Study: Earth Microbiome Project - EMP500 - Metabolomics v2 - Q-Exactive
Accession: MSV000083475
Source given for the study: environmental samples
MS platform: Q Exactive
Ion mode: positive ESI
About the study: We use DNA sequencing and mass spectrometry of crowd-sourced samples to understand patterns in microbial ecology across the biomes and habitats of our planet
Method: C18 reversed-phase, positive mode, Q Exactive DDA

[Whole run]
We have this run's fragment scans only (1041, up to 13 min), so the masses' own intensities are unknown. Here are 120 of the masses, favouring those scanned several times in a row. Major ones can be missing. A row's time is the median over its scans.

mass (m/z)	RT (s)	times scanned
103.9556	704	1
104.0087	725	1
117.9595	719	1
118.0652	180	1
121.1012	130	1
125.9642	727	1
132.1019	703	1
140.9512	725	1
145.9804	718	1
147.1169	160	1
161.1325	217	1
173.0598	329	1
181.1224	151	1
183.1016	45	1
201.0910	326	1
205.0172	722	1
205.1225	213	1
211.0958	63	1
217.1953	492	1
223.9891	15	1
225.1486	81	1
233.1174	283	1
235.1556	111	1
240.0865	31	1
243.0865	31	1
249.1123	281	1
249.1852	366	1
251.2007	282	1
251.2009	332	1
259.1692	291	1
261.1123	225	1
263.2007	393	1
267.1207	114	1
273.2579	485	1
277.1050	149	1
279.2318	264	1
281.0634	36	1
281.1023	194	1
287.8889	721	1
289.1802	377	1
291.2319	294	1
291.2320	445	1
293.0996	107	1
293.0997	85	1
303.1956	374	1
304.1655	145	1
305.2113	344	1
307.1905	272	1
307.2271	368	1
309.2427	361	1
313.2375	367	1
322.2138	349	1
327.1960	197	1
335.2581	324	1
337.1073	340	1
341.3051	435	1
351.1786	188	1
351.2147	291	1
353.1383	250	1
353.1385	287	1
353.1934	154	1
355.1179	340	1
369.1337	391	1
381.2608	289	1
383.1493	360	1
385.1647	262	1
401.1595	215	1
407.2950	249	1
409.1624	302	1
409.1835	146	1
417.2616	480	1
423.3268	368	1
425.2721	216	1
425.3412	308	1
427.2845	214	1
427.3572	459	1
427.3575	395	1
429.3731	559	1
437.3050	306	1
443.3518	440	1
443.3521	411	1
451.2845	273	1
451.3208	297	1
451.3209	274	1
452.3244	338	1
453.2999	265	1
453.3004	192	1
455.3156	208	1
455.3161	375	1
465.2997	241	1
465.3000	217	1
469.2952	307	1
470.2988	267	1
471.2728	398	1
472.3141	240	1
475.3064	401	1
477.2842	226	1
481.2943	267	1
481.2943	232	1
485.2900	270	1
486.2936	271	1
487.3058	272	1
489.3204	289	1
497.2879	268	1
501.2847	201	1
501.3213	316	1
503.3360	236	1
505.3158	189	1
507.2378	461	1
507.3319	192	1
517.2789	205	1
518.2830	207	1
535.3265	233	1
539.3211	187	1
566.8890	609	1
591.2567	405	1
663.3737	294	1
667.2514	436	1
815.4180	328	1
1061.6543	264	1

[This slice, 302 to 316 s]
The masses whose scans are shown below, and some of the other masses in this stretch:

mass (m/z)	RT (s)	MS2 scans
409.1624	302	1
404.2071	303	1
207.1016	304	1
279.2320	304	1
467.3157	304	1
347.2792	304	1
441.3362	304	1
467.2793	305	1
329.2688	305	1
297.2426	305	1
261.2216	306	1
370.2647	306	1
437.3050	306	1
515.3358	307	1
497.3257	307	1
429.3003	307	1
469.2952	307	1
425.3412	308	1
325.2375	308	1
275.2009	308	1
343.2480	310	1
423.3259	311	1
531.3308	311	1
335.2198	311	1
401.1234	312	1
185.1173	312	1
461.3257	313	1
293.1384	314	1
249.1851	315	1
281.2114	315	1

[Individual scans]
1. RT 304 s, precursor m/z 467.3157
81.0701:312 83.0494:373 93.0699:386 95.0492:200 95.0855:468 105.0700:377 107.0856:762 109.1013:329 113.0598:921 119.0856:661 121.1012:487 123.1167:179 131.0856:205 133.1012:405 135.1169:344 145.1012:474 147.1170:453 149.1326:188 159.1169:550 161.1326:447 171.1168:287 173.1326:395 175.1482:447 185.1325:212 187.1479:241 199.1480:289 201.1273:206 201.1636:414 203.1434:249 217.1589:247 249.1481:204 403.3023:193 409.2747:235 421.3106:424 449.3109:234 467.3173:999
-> Level 3: related to the [M+H-H2O]+ ion of enoxolone, CC1(C(=O)O)CCC2(C)CCC3(C)C(=CC(=O)C4C5(C)CCC(O)C(C)(C)C5CCC43C)C2C1, with +O -H2 (+13.9793 Da). 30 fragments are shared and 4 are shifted. Ion formula C30H43O4+. Probably CH2 oxidized to a carbonyl; the site is not known. The link is tentative.
Assigned peaks:
  m/z 467.3173 C30H43O4+ precursor
  m/z 421.3106 C29H41O2+ (loss of CH2O2)
  m/z 217.1589 C15H21O+
  m/z 203.1434 C14H19O+
  m/z 201.1636 C15H21+
  m/z 201.1273 C14H17O+
  m/z 199.1480 C15H19+
  m/z 187.1479 C14H19+
  m/z 185.1325 C14H17+
  m/z 175.1482 C13H19+
  m/z 149.1326 C11H17+
  m/z 123.1167 C9H15+
  m/z 119.0856 C9H11+
  m/z 109.1013 C8H13+
  m/z 107.0856 C8H11+
  m/z 105.0700 C8H9+
  m/z 95.0855 C7H11+
  m/z 95.0492 C6H7O+
  m/z 93.0699 C7H9+
  m/z 83.0494 C5H7O+
  m/z 81.0701 C6H9+

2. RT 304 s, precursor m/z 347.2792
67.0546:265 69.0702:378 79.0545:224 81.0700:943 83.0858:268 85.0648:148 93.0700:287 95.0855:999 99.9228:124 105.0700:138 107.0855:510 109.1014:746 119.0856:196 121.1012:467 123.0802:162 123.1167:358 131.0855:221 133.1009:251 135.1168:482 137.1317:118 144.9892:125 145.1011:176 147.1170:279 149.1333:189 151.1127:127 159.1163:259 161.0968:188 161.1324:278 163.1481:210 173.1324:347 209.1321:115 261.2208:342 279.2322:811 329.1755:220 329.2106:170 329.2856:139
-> Ion C19H39O5+, likely [M+H]+ of C19H38O5; structure open. Estimated probability 0.95. Likely class: Fatty Acyls.
Chance of each structure for C19H38O5 [M+H]+:
  0.04 methyl 9,10,18-trihydroxyoctadecanoate, COC(=O)CCCCCCCC(O)C(O)CCCCCCCCO
  0.04 9,18-dihydroxy-10-methoxyoctadecanoic acid, COC(CCCCCCCCO)C(O)CCCCCCCC(=O)O
  0.04 10,18-dihydroxy-9-methoxyoctadecanoic acid, COC(CCCCCCCC(=O)O)C(O)CCCCCCCCO
  0.88 none of these
Assigned peaks:
  m/z 279.2322 C18H31O2+
  m/z 261.2208 C18H29O+
  m/z 163.1481 C12H19+
  m/z 161.0968 C11H13O+
  m/z 151.1127 C10H15O+
  m/z 149.1333 C11H17+
  m/z 137.1317 C10H17+
  m/z 123.1167 C9H15+
  m/z 123.0802 C8H11O+
  m/z 119.0856 C9H11+
  m/z 109.1014 C8H13+
  m/z 107.0855 C8H11+
  m/z 105.0700 C8H9+
  m/z 95.0855 C7H11+
  m/z 93.0700 C7H9+
  m/z 85.0648 C5H9O+
  m/z 83.0858 C6H11+
  m/z 81.0700 C6H9+
  m/z 79.0545 C6H7+
  m/z 69.0702 C5H9+
  m/z 67.0546 C5H7+

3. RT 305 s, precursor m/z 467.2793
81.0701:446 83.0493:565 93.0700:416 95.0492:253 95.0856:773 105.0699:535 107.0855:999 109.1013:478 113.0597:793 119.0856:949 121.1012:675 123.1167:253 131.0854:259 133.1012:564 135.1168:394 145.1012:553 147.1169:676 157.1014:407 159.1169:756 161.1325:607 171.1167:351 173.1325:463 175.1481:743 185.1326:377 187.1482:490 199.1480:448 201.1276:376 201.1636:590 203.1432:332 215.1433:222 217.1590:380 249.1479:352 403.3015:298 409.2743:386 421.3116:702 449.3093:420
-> The ion is C29H39O5+. Estimated probability 0.94.
Assigned peaks:
  m/z 409.2743 C27H37O3+ (loss of C2H2O2)
  m/z 249.1479 C15H21O3+
  m/z 217.1590 C15H21O+
  m/z 215.1433 C15H19O+
  m/z 203.1432 C14H19O+
  m/z 201.1636 C15H21+
  m/z 201.1276 C14H17O+
  m/z 199.1480 C15H19+
  m/z 187.1482 C14H19+
  m/z 185.1326 C14H17+
  m/z 175.1481 C13H19+
  m/z 123.1167 C9H15+
  m/z 119.0856 C9H11+
  m/z 113.0597 C6H9O2+
  m/z 109.1013 C8H13+
  m/z 107.0855 C8H11+
  m/z 105.0699 C8H9+
  m/z 95.0856 C7H11+
  m/z 95.0492 C6H7O+
  m/z 93.0700 C7H9+
  m/z 83.0493 C5H7O+
  m/z 81.0701 C6H9+

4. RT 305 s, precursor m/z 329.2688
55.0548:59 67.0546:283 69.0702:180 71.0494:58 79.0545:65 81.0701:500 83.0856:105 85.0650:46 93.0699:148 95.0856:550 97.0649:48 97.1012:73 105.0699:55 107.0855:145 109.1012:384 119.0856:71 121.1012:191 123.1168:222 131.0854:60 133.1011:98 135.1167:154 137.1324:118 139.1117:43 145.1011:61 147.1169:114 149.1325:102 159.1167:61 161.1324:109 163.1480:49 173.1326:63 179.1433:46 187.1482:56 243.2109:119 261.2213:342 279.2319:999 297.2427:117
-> Comes out with scan 2, and the two masses fit one molecule, C19H38O5, as [M+H]+ there and [M+H-H2O]+ here. So this ion is probably C19H37O4+.
Assigned peaks:
  m/z 297.2427 C18H33O3+ (loss of CH4O)
  m/z 279.2319 C18H31O2+
  m/z 179.1433 C12H19O+
  m/z 163.1480 C12H19+
  m/z 149.1325 C11H17+
  m/z 139.1117 C9H15O+
  m/z 137.1324 C10H17+
  m/z 123.1168 C9H15+
  m/z 119.0856 C9H11+
  m/z 109.1012 C8H13+
  m/z 107.0855 C8H11+
  m/z 105.0699 C8H9+
  m/z 97.1012 C7H13+
  m/z 97.0649 C6H9O+
  m/z 95.0856 C7H11+
  m/z 93.0699 C7H9+
  m/z 83.0856 C6H11+
  m/z 81.0701 C6H9+
  m/z 79.0545 C6H7+
  m/z 69.0702 C5H9+
  m/z 67.0546 C5H7+
  m/z 55.0548 C4H7+

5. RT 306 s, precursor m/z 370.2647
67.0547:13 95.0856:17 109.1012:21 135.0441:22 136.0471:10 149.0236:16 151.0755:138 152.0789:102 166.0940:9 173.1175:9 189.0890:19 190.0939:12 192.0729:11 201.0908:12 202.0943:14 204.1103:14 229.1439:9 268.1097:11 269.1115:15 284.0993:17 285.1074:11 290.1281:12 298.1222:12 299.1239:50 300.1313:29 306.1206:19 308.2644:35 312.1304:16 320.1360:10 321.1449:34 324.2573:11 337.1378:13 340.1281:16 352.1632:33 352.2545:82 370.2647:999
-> Neutral losses: H2O to 352.2545. Small ions: 151.0755 C9H11O2+, 109.1012 C8H13+, 95.0856 C7H11+, 67.0547 C5H7+. Formula: undetermined. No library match.

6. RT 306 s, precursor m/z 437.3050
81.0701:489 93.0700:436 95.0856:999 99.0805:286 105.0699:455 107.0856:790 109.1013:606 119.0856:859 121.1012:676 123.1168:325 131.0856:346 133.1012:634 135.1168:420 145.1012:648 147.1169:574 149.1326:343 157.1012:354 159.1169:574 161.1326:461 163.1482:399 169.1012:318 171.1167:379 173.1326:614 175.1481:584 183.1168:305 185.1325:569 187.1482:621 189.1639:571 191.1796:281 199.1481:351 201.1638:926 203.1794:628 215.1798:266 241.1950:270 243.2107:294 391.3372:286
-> The ion is C29H41O3+. A better scan would help confirm this. Estimated probability 0.96.
Assigned peaks:
  m/z 243.2107 C18H27+
  m/z 241.1950 C18H25+
  m/z 215.1798 C16H23+
  m/z 203.1794 C15H23+
  m/z 201.1638 C15H21+
  m/z 199.1481 C15H19+
  m/z 191.1796 C14H23+
  m/z 189.1639 C14H21+
  m/z 187.1482 C14H19+
  m/z 185.1325 C14H17+
  m/z 183.1168 C14H15+
  m/z 175.1481 C13H19+
  m/z 169.1012 C13H13+
  m/z 163.1482 C12H19+
  m/z 149.1326 C11H17+
  m/z 123.1168 C9H15+
  m/z 119.0856 C9H11+
  m/z 109.1013 C8H13+
  m/z 107.0856 C8H11+
  m/z 105.0699 C8H9+
  m/z 99.0805 C6H11O+
  m/z 95.0856 C7H11+
  m/z 93.0700 C7H9+
  m/z 81.0701 C6H9+

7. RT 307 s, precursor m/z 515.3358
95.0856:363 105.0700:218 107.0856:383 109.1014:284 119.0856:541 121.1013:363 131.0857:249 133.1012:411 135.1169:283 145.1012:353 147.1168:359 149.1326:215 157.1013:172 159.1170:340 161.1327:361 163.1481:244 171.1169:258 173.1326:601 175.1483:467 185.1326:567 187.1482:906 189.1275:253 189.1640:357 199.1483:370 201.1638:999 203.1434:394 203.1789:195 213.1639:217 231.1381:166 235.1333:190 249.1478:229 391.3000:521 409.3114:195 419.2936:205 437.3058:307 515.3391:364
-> The ion is C31H47O6+. Estimated probability 0.99.
Assigned peaks:
  m/z 515.3391 C31H47O6+ precursor
  m/z 437.3058 C29H41O3+ (loss of C2H6O3)
  m/z 419.2936 C29H39O2+
  m/z 409.3114 C28H41O2+
  m/z 391.3000 C28H39O+
  m/z 249.1478 C15H21O3+
  m/z 235.1333 C14H19O3+
  m/z 231.1381 C15H19O2+
  m/z 213.1639 C16H21+
  m/z 203.1789 C15H23+
  m/z 203.1434 C14H19O+
  m/z 201.1638 C15H21+
  m/z 199.1483 C15H19+
  m/z 189.1640 C14H21+
  m/z 189.1275 C13H17O+
  m/z 187.1482 C14H19+
  m/z 185.1326 C14H17+
  m/z 175.1483 C13H19+
  m/z 163.1481 C12H19+
  m/z 149.1326 C11H17+
  m/z 119.0856 C9H11+
  m/z 109.1014 C8H13+
  m/z 107.0856 C8H11+
  m/z 105.0700 C8H9+
  m/z 95.0856 C7H11+

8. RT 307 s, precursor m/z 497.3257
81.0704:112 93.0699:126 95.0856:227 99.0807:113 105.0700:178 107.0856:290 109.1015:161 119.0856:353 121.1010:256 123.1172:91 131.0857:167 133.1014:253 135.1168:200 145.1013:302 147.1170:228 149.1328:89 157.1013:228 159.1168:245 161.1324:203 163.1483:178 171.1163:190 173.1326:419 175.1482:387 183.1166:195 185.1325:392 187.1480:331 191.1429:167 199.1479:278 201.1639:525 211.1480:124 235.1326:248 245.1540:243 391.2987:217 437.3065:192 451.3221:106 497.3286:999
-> Best ion formula, uncertain: C31H45O5+. Estimated probability 0.53.
Assigned peaks:
  m/z 497.3286 C31H45O5+ precursor
  m/z 451.3221 C30H43O3+ (loss of CH2O2)
  m/z 437.3065 C29H41O3+ (loss of C2H4O2)
  m/z 391.2987 C28H39O+
  m/z 245.1540 C16H21O2+
  m/z 235.1326 C14H19O3+
  m/z 211.1480 C16H19+
  m/z 201.1639 C15H21+
  m/z 199.1479 C15H19+
  m/z 191.1429 C13H19O+
  m/z 187.1480 C14H19+
  m/z 185.1325 C14H17+
  m/z 183.1166 C14H15+
  m/z 175.1482 C13H19+
  m/z 163.1483 C12H19+
  m/z 149.1328 C11H17+
  m/z 123.1172 C9H15+
  m/z 119.0856 C9H11+
  m/z 109.1015 C8H13+
  m/z 107.0856 C8H11+
  m/z 105.0700 C8H9+
  m/z 99.0807 C6H11O+
  m/z 95.0856 C7H11+
  m/z 93.0699 C7H9+
  m/z 81.0704 C6H9+

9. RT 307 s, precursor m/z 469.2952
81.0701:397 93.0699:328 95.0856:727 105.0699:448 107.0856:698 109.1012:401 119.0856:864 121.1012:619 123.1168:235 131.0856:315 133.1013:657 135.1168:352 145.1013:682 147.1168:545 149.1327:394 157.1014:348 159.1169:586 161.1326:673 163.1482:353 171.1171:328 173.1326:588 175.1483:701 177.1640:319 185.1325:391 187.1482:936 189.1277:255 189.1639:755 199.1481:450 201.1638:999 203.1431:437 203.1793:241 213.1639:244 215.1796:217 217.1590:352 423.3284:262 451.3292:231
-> Best ion formula, uncertain: C29H41O5+. Estimated probability 0.53.
Assigned peaks:
  m/z 217.1590 C15H21O+
  m/z 215.1796 C16H23+
  m/z 213.1639 C16H21+
  m/z 203.1793 C15H23+
  m/z 203.1431 C14H19O+
  m/z 201.1638 C15H21+
  m/z 199.1481 C15H19+
  m/z 189.1639 C14H21+
  m/z 189.1277 C13H17O+
  m/z 187.1482 C14H19+
  m/z 185.1325 C14H17+
  m/z 177.1640 C13H21+
  m/z 175.1483 C13H19+
  m/z 163.1482 C12H19+
  m/z 149.1327 C11H17+
  m/z 123.1168 C9H15+
  m/z 119.0856 C9H11+
  m/z 109.1012 C8H13+
  m/z 107.0856 C8H11+
  m/z 105.0699 C8H9+
  m/z 95.0856 C7H11+
  m/z 93.0699 C7H9+
  m/z 81.0701 C6H9+

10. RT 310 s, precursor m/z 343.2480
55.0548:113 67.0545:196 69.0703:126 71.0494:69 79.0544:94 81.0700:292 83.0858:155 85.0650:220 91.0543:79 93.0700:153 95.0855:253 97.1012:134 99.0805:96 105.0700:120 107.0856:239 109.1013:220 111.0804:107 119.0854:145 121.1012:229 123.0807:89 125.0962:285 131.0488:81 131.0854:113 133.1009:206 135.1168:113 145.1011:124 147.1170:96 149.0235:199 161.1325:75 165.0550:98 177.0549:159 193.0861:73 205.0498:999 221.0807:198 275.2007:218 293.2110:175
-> The ion is C19H35O5+. Estimated probability 1.00.
Assigned peaks:
  m/z 293.2110 C18H29O3+
  m/z 275.2007 C18H27O2+
  m/z 165.0550 C9H9O3+
  m/z 131.0488 C9H7O+
  m/z 125.0962 C8H13O+
  m/z 123.0807 C8H11O+
  m/z 119.0854 C9H11+
  m/z 111.0804 C7H11O+
  m/z 109.1013 C8H13+
  m/z 107.0856 C8H11+
  m/z 105.0700 C8H9+
  m/z 99.0805 C6H11O+
  m/z 97.1012 C7H13+
  m/z 95.0855 C7H11+
  m/z 93.0700 C7H9+
  m/z 91.0543 C7H7+
  m/z 85.0650 C5H9O+
  m/z 83.0858 C6H11+
  m/z 81.0700 C6H9+
  m/z 79.0544 C6H7+
  m/z 71.0494 C4H7O+
  m/z 69.0703 C5H9+
  m/z 67.0545 C5H7+
  m/z 55.0548 C4H7+

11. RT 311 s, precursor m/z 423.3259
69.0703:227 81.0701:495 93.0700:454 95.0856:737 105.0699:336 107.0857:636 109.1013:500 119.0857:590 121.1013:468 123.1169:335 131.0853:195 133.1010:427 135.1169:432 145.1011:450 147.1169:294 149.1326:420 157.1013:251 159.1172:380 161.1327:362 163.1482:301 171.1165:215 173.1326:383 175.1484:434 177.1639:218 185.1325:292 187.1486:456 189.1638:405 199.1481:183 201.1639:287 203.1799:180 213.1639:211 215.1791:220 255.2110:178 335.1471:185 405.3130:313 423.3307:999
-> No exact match. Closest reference: enoxolone, CC1(C(=O)O)CCC2(C)CCC3(C)C(=CC(=O)C4C5(C)CCC(O)C(C)(C)C5CCC43C)C2C1 ([M+H-H2O]+ 453.3363), shifted by -30.0106 (-CH2O). 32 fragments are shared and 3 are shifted. That gives C29H43O2+. Treat the relationship as a lead only.
Assigned peaks:
  m/z 423.3307 C29H43O2+ precursor
  m/z 255.2110 C19H27+
  m/z 201.1639 C15H21+
  m/z 199.1481 C15H19+
  m/z 189.1638 C14H21+
  m/z 187.1486 C14H19+
  m/z 185.1325 C14H17+
  m/z 175.1484 C13H19+
  m/z 163.1482 C12H19+
  m/z 149.1326 C11H17+
  m/z 123.1169 C9H15+
  m/z 119.0857 C9H11+
  m/z 109.1013 C8H13+
  m/z 107.0857 C8H11+
  m/z 105.0699 C8H9+
  m/z 95.0856 C7H11+
  m/z 93.0700 C7H9+
  m/z 81.0701 C6H9+
  m/z 69.0703 C5H9+

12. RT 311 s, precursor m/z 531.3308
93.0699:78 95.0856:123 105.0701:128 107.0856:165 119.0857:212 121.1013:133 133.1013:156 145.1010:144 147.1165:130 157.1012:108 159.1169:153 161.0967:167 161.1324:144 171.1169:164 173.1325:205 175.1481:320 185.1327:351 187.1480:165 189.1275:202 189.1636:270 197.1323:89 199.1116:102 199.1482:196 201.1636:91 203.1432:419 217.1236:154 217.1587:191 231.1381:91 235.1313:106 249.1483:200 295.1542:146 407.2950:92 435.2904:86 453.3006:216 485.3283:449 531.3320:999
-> Small ions: 119.0857 C9H11+, 107.0856 C8H11+, 105.0701 C8H9+, 95.0856 C7H11+, 93.0699 C7H9+. Formula: undetermined. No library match.

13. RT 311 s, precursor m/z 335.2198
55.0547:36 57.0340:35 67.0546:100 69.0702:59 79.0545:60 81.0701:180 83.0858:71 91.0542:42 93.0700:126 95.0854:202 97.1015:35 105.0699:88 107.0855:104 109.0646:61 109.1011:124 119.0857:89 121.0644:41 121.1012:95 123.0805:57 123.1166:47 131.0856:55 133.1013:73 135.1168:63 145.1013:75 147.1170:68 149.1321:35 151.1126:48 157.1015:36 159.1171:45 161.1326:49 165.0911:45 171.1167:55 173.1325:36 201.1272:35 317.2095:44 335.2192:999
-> Ion C18H32NaO4+, likely [M+Na]+ of C18H32O4; structure open. Estimated probability 0.87.
Assigned peaks:
  m/z 335.2192 C18H32NaO4+ precursor
  m/z 317.2095 C18H30NaO3+ (loss of H2O)
  m/z 165.0911 C10H13O2+
  m/z 151.1126 C10H15O+
  m/z 149.1321 C11H17+
  m/z 123.1166 C9H15+
  m/z 123.0805 C8H11O+
  m/z 121.0644 C8H9O+
  m/z 119.0857 C9H11+
  m/z 109.1011 C8H13+
  m/z 109.0646 C7H9O+
  m/z 107.0855 C8H11+
  m/z 105.0699 C8H9+
  m/z 97.1015 C7H13+
  m/z 95.0854 C7H11+
  m/z 93.0700 C7H9+
  m/z 91.0542 C7H7+
  m/z 83.0858 C6H11+
  m/z 81.0701 C6H9+
  m/z 79.0545 C6H7+
  m/z 69.0702 C5H9+
  m/z 67.0546 C5H7+
  m/z 57.0340 C3H5O+
  m/z 55.0547 C4H7+

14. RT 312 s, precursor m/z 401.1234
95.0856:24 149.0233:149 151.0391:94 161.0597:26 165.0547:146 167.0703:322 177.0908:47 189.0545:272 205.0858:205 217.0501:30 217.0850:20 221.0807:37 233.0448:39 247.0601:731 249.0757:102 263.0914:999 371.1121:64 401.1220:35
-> Ion C21H21O8+, likely [M+H]+ of C21H20O8; structure open. Estimated probability 0.91.
Chance of each structure for C21H20O8 [M+H]+:
  0.06 COc1cc(C(c2cc(O)c3c(c2)OCO3)C2COC(=O)C2C)cc2c1OCO2
  0.06 COc1cc(C2c3cc4c(c(O)c3CC3COC(=O)C32)OCO4)cc(OC)c1O
  0.88 none of these
Assigned peaks:
  m/z 401.1220 C21H21O8+ precursor
  m/z 371.1121 C20H19O7+ (loss of CH2O)
  m/z 263.0914 C14H15O5+
  m/z 249.0757 C13H13O5+
  m/z 247.0601 C13H11O5+
  m/z 205.0858 C12H13O3+
  m/z 189.0545 C11H9O3+
  m/z 177.0908 C11H13O2+
  m/z 167.0703 C9H11O3+
  m/z 165.0547 C9H9O3+
  m/z 151.0391 C8H7O3+
  m/z 149.0233 C8H5O3+

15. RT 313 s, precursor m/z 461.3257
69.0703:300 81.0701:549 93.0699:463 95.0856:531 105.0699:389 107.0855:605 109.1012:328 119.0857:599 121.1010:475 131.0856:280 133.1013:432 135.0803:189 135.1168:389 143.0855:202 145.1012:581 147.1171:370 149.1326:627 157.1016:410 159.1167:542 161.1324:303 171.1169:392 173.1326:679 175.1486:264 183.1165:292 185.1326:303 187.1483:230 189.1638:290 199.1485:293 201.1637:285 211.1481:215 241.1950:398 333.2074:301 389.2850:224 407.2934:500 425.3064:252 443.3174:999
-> Best ion formula, uncertain: C28H45O5+. Estimated probability 0.82.
Assigned peaks:
  m/z 425.3064 C28H41O3+ (loss of 2 H2O)
  m/z 407.2934 C28H39O2+ (loss of 3 H2O)
  m/z 389.2850 C28H37O+
  m/z 241.1950 C18H25+
  m/z 211.1481 C16H19+
  m/z 201.1637 C15H21+
  m/z 199.1485 C15H19+
  m/z 189.1638 C14H21+
  m/z 187.1483 C14H19+
  m/z 185.1326 C14H17+
  m/z 183.1165 C14H15+
  m/z 175.1486 C13H19+
  m/z 149.1326 C11H17+
  m/z 143.0855 C11H11+
  m/z 135.0803 C9H11O+
  m/z 119.0857 C9H11+
  m/z 109.1012 C8H13+
  m/z 107.0855 C8H11+
  m/z 105.0699 C8H9+
  m/z 95.0856 C7H11+
  m/z 93.0699 C7H9+
  m/z 81.0701 C6H9+
  m/z 69.0703 C5H9+

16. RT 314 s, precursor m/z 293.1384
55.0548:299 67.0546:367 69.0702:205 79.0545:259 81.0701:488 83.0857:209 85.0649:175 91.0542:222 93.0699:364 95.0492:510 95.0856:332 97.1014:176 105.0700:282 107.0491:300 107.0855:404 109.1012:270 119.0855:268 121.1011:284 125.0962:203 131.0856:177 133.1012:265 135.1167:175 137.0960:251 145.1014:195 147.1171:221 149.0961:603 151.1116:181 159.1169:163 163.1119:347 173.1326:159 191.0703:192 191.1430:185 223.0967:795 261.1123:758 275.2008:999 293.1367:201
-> Best ion formula, uncertain: C16H21O5+. Estimated probability 0.78.
Assigned peaks:
  m/z 293.1367 C16H21O5+ precursor
  m/z 261.1123 C15H17O4+ (loss of CH4O)
  m/z 223.0967 C12H15O4+ (loss of C4H6O)
  m/z 191.1430 C13H19O+
  m/z 191.0703 C11H11O3+
  m/z 163.1119 C11H15O+
  m/z 151.1116 C10H15O+
  m/z 149.0961 C10H13O+
  m/z 137.0960 C9H13O+
  m/z 125.0962 C8H13O+
  m/z 119.0855 C9H11+
  m/z 109.1012 C8H13+
  m/z 107.0855 C8H11+
  m/z 107.0491 C7H7O+
  m/z 105.0700 C8H9+
  m/z 97.1014 C7H13+
  m/z 95.0856 C7H11+
  m/z 95.0492 C6H7O+
  m/z 93.0699 C7H9+
  m/z 91.0542 C7H7+
  m/z 85.0649 C5H9O+
  m/z 83.0857 C6H11+
  m/z 81.0701 C6H9+
  m/z 79.0545 C6H7+
  m/z 69.0702 C5H9+
  m/z 67.0546 C5H7+
  m/z 55.0548 C4H7+

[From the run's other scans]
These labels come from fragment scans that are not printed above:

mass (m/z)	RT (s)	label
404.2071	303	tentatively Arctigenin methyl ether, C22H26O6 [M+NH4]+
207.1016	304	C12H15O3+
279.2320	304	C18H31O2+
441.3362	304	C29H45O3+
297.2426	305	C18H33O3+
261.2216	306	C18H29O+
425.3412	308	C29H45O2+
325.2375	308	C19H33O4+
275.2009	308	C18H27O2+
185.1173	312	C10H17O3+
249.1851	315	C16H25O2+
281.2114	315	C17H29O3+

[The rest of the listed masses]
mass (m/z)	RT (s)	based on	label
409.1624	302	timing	probably [M+Na]+ of the molecule that gives 404.2071 (tentatively Arctigenin methyl ether)
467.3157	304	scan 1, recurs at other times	C30H43O4+ (perhaps background, or a peak's tail)
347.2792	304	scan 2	probably C19H38O5 [M+H]+
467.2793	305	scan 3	C29H39O5+
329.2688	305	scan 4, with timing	probably [M+H-H2O]+ of the molecule that gives 347.2792 (C19H38O5)
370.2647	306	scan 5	not assigned
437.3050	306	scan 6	probably C29H41O3+
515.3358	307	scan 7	C31H47O6+
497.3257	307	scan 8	tentatively C31H45O5+
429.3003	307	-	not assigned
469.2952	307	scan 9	tentatively C29H41O5+
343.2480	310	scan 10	C19H35O5+
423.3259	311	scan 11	C29H43O2+
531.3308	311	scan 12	not assigned
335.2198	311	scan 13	probably C18H32O4 [M+Na]+
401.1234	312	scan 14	probably C21H20O8 [M+H]+
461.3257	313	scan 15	tentatively C28H45O5+
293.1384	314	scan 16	tentatively C16H21O5+

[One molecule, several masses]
- At 303 s, 2 masses probably come from one molecule, tentatively Arctigenin methyl ether (C22H26O6): 404.2071 [M+NH4]+ and 409.1624 [M+Na]+.
- At 304 s, 2 masses probably come from one molecule, C19H38O5: 347.2792 [M+H]+ and 329.2688 [M+H-H2O]+.